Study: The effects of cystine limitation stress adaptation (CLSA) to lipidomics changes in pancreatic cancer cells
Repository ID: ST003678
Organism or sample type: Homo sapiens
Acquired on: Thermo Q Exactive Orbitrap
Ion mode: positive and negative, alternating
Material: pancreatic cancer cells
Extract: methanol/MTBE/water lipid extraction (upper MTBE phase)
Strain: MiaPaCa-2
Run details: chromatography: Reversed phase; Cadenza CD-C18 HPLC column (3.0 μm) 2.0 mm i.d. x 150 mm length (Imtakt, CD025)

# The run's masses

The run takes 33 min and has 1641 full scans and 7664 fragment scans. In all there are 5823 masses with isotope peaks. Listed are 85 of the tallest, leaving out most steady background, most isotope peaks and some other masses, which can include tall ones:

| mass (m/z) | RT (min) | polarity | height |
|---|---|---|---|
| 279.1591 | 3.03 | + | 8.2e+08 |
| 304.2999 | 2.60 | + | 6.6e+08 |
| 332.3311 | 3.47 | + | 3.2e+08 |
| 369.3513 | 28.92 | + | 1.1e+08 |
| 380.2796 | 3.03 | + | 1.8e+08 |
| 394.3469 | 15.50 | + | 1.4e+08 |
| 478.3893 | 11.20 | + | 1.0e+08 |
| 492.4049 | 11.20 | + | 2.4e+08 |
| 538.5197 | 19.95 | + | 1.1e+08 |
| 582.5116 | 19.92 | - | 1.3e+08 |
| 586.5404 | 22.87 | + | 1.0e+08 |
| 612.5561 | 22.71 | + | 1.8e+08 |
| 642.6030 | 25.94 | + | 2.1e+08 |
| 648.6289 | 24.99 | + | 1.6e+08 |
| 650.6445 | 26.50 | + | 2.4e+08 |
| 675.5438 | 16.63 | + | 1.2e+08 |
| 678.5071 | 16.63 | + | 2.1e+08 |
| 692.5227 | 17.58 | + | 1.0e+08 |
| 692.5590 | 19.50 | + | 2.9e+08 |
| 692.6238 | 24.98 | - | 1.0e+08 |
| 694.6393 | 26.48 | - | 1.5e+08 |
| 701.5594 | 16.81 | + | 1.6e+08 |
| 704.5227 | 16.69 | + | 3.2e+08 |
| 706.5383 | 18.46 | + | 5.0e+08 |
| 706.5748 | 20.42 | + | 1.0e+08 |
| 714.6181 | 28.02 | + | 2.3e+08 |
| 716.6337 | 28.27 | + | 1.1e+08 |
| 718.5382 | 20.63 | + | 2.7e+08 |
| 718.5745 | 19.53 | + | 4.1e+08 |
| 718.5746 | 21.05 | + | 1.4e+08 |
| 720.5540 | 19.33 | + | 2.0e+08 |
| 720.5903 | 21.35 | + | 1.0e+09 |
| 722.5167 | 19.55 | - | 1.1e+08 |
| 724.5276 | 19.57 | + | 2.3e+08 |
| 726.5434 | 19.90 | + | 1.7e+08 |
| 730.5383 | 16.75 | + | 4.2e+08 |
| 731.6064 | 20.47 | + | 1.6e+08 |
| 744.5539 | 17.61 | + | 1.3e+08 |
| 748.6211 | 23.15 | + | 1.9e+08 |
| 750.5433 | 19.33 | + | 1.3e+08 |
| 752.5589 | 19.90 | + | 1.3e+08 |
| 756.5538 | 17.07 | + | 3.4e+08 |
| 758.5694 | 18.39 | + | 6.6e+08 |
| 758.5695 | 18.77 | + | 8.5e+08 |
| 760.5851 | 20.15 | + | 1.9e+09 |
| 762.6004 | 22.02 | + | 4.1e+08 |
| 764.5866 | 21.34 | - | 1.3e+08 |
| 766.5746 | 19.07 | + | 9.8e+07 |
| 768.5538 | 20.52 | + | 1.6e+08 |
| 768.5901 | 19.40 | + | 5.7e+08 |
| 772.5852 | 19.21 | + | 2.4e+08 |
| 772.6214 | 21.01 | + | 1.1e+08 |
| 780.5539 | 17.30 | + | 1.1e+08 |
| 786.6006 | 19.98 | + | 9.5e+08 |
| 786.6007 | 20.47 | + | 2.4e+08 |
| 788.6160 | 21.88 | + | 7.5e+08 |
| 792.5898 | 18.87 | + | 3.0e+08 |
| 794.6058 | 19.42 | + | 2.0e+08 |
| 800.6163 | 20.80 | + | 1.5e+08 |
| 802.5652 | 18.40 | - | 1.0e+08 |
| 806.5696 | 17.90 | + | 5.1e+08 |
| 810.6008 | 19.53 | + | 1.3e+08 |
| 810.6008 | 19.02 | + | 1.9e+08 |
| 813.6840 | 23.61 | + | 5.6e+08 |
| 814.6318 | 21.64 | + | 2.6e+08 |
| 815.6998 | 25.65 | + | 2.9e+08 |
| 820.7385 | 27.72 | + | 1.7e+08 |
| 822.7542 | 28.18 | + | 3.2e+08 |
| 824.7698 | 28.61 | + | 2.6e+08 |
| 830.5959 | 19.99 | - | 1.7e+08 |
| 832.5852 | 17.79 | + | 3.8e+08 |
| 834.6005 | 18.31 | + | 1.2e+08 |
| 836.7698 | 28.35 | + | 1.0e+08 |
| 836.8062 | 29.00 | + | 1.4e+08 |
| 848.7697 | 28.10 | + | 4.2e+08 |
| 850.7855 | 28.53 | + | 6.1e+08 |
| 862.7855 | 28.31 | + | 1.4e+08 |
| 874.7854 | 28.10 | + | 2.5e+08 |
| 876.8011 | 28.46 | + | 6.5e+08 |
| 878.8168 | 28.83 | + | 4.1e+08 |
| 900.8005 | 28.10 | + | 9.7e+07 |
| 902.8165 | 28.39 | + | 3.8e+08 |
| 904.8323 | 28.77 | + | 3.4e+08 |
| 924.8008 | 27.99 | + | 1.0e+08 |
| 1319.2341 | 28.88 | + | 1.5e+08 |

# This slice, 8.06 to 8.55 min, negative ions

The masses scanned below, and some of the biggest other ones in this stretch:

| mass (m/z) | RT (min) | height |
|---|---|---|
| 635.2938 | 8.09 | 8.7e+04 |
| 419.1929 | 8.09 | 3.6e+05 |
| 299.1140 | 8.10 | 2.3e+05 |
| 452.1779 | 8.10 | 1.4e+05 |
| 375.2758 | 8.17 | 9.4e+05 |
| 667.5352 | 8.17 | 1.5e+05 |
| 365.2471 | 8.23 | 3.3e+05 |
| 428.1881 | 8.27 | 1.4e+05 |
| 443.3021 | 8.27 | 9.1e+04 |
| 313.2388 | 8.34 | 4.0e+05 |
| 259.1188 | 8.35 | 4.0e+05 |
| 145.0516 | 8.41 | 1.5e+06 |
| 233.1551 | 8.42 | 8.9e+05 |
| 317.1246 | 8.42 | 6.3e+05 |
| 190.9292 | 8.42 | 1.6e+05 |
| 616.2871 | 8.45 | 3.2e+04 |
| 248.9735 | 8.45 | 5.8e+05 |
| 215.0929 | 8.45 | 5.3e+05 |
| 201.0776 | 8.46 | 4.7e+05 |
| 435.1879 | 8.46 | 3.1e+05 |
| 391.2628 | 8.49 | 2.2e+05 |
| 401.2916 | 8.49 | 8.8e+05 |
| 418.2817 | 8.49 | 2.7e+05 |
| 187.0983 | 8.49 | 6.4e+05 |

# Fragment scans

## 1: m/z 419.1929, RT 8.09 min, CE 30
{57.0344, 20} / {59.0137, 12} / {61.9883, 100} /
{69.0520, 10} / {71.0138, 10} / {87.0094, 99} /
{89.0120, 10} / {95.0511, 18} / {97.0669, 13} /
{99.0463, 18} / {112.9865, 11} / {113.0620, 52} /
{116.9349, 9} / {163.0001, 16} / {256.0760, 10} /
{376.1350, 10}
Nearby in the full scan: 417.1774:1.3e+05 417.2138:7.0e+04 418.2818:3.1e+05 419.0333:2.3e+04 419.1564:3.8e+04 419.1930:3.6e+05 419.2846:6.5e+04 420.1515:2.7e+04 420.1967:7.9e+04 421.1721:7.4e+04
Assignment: Likely magnesium adduct ion: MgC18H34NO6Cl-.

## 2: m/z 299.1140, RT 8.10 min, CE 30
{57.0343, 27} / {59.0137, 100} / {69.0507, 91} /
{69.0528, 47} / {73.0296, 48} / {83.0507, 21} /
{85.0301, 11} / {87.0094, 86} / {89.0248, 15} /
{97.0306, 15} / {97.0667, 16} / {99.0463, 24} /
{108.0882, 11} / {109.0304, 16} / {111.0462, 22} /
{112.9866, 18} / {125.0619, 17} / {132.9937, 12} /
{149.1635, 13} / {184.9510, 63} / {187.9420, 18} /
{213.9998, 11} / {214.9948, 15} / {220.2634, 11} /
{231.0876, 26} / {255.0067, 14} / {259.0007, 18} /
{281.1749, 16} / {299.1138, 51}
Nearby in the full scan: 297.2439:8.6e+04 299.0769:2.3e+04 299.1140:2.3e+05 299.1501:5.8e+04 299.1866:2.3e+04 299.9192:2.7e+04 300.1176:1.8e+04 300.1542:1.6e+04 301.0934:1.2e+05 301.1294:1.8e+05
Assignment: Small ions: 109.0304 C6H5O2-, 97.0667 C6H9O-, 89.0248 C3H5O3-, 87.0094 C3H3O3-, 85.0301 C4H5O2-, 83.0507 C5H7O-, 73.0296 C3H5O2-, 59.0137 C2H3O2-, 57.0343 C3H5O-.

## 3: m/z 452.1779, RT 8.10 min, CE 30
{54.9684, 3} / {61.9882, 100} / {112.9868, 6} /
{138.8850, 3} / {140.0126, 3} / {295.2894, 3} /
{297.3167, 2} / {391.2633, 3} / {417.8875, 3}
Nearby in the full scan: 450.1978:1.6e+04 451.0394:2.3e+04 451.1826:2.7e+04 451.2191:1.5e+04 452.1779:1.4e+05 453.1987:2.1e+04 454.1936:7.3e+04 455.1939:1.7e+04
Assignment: Formula candidates: C18H30NO12- 0.68.

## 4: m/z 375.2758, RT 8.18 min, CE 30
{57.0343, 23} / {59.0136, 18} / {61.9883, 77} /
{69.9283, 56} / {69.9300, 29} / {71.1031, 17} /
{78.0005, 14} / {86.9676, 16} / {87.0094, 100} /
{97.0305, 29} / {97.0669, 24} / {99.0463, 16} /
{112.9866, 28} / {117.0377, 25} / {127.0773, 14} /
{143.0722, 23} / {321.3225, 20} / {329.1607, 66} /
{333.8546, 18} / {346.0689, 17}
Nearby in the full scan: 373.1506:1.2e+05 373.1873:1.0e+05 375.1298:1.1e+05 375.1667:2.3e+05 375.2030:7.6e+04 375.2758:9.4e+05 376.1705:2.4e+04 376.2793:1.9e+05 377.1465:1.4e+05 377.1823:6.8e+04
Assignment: Tentative composition C20H39O6-. This scan alone may not settle the call. Much of the strong signal is not assigned to this ion.

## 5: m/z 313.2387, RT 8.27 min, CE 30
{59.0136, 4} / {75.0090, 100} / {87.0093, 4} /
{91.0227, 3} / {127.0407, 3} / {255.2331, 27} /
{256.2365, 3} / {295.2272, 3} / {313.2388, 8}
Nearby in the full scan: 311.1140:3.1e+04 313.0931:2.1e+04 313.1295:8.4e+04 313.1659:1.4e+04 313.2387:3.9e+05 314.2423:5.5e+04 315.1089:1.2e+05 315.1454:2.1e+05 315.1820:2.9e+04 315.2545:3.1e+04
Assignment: C18H33O4-; most likely C18H34O4 as [M-H]-. No structure assigned.
Ranked candidates for C18H34O4 [M-H]-:
- 2-hexadecanoyloxyacetic acid, CCCCCCCCCCCCCCCC(=O)OCC(=O)O (0.31)
- other (0.69)
Peak assignments:
- 313.2388 C18H33O4- precursor
- 255.2331 C16H31O2- loss of C2H2O2
- 87.0093 C3H3O3-
- 75.0090 C2H3O3-
- 59.0136 C2H3O2-

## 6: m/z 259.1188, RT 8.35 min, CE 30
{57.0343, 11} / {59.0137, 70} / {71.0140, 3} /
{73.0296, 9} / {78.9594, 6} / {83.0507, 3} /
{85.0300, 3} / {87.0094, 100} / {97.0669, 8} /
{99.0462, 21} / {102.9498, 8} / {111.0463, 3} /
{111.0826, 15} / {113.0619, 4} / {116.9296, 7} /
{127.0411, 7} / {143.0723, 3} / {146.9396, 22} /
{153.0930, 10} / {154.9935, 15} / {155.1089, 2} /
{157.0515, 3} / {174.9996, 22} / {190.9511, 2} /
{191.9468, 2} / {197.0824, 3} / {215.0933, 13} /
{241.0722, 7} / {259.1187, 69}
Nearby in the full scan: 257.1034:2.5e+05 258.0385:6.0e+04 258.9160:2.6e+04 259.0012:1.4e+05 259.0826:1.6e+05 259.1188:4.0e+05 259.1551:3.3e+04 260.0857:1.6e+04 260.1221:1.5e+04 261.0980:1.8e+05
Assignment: Tentative composition C12H19O6-.
Peak assignments:
- 259.1187 C12H19O6- precursor
- 215.0933 C10H15O5- loss of C2H4O
- 153.0930 C9H13O2-
- 127.0411 C6H7O3-
- 111.0826 C7H11O-
- 99.0462 C5H7O2-
- 97.0669 C6H9O-
- 87.0094 C3H3O3-
- 73.0296 C3H5O2-
- 59.0137 C2H3O2-
- 57.0343 C3H5O-

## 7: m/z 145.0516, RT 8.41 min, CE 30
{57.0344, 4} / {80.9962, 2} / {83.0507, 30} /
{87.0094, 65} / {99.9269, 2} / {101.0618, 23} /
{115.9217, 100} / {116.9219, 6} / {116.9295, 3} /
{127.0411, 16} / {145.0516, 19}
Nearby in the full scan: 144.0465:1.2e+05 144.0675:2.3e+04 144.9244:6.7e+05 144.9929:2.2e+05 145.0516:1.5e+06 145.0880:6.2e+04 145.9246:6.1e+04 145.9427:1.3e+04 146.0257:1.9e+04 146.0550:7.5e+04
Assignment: Tentative composition C6H9O4-.
Peak assignments:
- 145.0516 C6H9O4- precursor
- 127.0411 C6H7O3- loss of H2O
- 101.0618 C5H9O2- loss of CO2
- 87.0094 C3H3O3- loss of C3H6O
- 83.0507 C5H7O- loss of CH2O3
- 57.0344 C3H5O- loss of C3H4O3

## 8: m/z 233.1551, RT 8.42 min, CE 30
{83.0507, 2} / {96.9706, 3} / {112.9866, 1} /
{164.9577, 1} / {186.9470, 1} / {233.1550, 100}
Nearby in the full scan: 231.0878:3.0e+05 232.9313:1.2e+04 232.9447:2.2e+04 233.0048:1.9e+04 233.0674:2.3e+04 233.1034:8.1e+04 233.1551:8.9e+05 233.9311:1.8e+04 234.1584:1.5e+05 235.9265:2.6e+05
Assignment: Tentative composition C15H21O2-. This scan alone may not settle the call.

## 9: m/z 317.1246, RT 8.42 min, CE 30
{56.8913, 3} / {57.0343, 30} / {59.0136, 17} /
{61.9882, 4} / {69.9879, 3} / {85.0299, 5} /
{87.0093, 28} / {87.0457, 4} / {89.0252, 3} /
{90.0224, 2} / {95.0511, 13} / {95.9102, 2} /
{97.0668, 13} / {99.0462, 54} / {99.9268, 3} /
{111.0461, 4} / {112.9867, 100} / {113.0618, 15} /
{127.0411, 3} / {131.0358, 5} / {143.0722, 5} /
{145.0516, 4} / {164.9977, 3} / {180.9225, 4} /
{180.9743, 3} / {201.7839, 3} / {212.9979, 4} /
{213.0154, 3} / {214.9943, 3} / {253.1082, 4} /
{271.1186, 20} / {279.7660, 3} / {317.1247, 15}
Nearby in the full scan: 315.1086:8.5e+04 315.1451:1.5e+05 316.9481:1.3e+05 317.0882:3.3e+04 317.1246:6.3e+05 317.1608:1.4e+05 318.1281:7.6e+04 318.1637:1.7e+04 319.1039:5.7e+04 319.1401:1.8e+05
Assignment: Tentative composition C14H21O8-. This ion alone may not settle the call.
Peak assignments:
- 317.1247 C14H21O8- precursor
- 271.1186 C13H19O6- loss of CH2O2
- 253.1082 C13H17O5- loss of CH2O2 + H2O
- 143.0722 C7H11O3-
- 131.0358 C5H7O4-
- 113.0618 C6H9O2-
- 99.0462 C5H7O2-
- 97.0668 C6H9O-
- 95.0511 C6H7O-
- 87.0093 C3H3O3-
- 85.0299 C4H5O2-
- 59.0136 C2H3O2-
- 57.0343 C3H5O-

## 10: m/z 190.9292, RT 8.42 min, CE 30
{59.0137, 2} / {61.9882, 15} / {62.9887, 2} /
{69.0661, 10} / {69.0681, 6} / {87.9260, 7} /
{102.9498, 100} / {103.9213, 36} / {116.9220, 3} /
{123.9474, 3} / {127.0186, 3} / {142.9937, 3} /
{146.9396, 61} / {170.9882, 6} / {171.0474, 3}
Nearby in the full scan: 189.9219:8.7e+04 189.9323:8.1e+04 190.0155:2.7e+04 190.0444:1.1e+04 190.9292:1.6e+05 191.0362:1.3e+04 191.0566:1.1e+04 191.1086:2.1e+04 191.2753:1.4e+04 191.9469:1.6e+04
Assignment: Reads as inorganic or metal-containing ion.

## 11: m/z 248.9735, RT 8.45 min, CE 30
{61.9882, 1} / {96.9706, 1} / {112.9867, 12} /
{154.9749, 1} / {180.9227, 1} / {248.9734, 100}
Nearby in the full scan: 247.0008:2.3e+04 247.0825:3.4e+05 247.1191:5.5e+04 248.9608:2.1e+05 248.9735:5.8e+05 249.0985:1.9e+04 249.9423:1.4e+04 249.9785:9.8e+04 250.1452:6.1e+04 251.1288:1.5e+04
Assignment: Reads as inorganic or metal-containing ion.

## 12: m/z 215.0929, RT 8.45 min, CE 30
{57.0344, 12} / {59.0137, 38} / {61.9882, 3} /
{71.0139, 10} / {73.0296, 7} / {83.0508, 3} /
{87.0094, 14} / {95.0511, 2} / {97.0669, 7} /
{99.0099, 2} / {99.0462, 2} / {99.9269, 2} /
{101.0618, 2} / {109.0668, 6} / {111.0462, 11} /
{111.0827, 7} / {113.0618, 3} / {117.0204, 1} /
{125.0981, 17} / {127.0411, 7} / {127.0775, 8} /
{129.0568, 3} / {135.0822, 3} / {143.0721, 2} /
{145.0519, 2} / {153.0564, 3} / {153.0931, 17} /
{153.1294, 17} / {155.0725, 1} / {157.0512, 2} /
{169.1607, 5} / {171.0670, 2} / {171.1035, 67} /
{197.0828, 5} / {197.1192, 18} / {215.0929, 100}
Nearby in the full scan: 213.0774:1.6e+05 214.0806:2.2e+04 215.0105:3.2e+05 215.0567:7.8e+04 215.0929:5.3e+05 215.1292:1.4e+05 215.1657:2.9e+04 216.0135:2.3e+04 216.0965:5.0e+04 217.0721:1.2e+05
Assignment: Tentative composition C10H15O5-. The spectrum may be mixed.
Peak assignments:
- 215.0929 C10H15O5- precursor
- 197.0828 C10H13O4- loss of H2O
- 171.1035 C9H15O3- loss of CO2
- 153.0931 C9H13O2- loss of CH2O3
- 153.0564 C8H9O3- loss of C2H6O2
- 129.0568 C6H9O3- loss of C4H6O2
- 127.0775 C7H11O2- loss of C3H4O3
- 127.0411 C6H7O3- loss of C4H8O2
- 125.0981 C8H13O- loss of C2H2O4
- 113.0618 C6H9O2-
- 111.0462 C6H7O2-
- 109.0668 C7H9O-
- 97.0669 C6H9O-
- 87.0094 C3H3O3-
- 83.0508 C5H7O-
- 73.0296 C3H5O2-
- 71.0139 C3H3O2-
- 59.0137 C2H3O2-
- 57.0344 C3H5O-

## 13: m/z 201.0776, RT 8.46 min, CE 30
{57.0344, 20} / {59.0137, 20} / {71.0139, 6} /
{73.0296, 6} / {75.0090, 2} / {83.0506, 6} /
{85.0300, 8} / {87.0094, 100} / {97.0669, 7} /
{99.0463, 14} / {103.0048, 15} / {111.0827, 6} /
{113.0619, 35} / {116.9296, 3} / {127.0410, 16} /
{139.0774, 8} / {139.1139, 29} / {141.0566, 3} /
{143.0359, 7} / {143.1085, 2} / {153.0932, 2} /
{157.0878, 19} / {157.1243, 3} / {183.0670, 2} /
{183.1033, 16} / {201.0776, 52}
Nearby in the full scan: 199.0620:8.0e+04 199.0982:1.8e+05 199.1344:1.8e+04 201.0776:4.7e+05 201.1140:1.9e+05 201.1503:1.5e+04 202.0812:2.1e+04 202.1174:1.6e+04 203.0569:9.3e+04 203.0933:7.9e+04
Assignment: Tentative composition C9H13O5-.
Peak assignments:
- 201.0776 C9H13O5- precursor
- 157.0878 C8H13O3- loss of CO2
- 143.0359 C6H7O4- loss of C3H6O
- 139.0774 C8H11O2- loss of CH2O3
- 127.0410 C6H7O3- loss of C3H6O2
- 113.0619 C6H9O2- loss of C3H4O3
- 97.0669 C6H9O-
- 87.0094 C3H3O3-
- 85.0300 C4H5O2-
- 83.0506 C5H7O-
- 73.0296 C3H5O2-
- 71.0139 C3H3O2-
- 59.0137 C2H3O2-
- 57.0344 C3H5O-

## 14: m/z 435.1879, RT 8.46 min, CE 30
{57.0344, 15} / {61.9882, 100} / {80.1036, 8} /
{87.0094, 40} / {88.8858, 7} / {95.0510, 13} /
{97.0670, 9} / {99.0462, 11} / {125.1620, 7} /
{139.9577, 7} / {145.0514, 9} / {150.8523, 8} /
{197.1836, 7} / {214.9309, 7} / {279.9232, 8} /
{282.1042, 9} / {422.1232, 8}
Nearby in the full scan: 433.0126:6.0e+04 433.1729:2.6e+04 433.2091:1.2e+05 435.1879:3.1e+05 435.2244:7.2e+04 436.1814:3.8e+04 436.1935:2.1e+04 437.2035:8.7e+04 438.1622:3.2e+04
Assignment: Small ions: 95.0510 C6H7O-, 87.0094 C3H3O3-, 57.0344 C3H5O-.

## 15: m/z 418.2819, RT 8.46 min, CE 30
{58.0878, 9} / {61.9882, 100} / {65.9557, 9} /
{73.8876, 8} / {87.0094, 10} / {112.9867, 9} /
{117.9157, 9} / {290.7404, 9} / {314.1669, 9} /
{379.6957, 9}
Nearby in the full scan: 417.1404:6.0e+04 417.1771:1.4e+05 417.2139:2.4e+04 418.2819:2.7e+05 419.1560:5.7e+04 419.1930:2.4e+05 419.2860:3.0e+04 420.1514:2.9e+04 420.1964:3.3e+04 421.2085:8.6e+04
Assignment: Small ions: 87.0094 C3H3O3-. Formula candidates: C21H40NO7- 0.29.

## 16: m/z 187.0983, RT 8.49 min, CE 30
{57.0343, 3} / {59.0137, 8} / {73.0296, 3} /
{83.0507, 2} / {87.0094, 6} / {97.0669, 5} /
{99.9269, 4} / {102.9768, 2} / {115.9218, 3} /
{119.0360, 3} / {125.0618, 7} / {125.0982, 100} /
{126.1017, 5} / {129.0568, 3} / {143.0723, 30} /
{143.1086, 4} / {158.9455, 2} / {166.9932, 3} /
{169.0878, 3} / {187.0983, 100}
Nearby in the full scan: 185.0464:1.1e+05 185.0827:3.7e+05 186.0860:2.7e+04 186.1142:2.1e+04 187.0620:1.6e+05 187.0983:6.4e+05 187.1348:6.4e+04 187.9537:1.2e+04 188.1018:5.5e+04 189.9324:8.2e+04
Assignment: Tentative composition C9H15O4-. This spectrum alone may not be enough to confirm it.
Peak assignments:
- 187.0983 C9H15O4- precursor
- 143.0723 C7H11O3- loss of C2H4O
- 125.0982 C8H13O- loss of CH2O3
- 125.0618 C7H9O2- loss of C2H6O2
- 97.0669 C6H9O- loss of C3H6O3
- 87.0094 C3H3O3-
- 59.0137 C2H3O2-

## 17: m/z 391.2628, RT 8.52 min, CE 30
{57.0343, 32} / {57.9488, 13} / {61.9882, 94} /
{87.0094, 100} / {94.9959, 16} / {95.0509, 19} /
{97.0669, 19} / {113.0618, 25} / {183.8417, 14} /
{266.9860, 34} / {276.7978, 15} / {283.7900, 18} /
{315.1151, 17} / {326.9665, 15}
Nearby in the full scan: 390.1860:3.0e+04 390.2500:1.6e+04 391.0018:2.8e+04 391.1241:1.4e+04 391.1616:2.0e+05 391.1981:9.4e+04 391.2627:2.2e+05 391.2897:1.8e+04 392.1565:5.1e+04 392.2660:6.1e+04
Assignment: Small ions: 95.0509 C6H7O-, 87.0094 C3H3O3-, 57.0343 C3H5O-. The spectrum may be mixed.

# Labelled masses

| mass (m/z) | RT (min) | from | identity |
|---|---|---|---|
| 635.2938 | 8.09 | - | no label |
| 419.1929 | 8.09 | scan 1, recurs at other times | probably a magnesium adduct ion (perhaps background, or a peak's tail) |
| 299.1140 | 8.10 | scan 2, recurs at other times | no label (perhaps background, or a peak's tail) |
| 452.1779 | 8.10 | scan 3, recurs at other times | no label (perhaps background, or a peak's tail) |
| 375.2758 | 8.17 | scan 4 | tentatively C20H39O6- (the spectrum may be mixed) |
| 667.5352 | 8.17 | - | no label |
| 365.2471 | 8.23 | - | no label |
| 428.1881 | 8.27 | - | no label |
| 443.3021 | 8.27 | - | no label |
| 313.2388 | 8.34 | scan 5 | probably C18H34O4 [M-H]- |
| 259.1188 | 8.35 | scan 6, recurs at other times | tentatively C12H19O6- (perhaps background, or a peak's tail) |
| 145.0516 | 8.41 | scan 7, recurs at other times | tentatively C6H9O4- (perhaps background, or a peak's tail) |
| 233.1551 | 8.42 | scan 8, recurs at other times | tentatively C15H21O2- (perhaps background, or a peak's tail) |
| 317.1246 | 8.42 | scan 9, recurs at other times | tentatively C14H21O8- (perhaps background, or a peak's tail) |
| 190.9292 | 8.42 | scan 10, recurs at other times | probably an inorganic or metal-containing ion (perhaps background, or a peak's tail) |
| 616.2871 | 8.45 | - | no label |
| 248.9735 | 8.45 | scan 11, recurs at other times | probably an inorganic or metal-containing ion (perhaps background, or a peak's tail) |
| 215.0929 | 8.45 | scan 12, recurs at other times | tentatively C10H15O5- (the spectrum may be mixed) (perhaps background, or a peak's tail) |
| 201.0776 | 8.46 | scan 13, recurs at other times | tentatively C9H13O5- (perhaps background, or a peak's tail) |
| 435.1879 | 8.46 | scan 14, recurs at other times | no label (perhaps background, or a peak's tail) |
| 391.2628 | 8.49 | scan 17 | no label |
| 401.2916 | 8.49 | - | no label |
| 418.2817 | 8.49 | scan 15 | no label |
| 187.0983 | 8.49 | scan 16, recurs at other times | tentatively C9H15O4- (perhaps background, or a peak's tail) |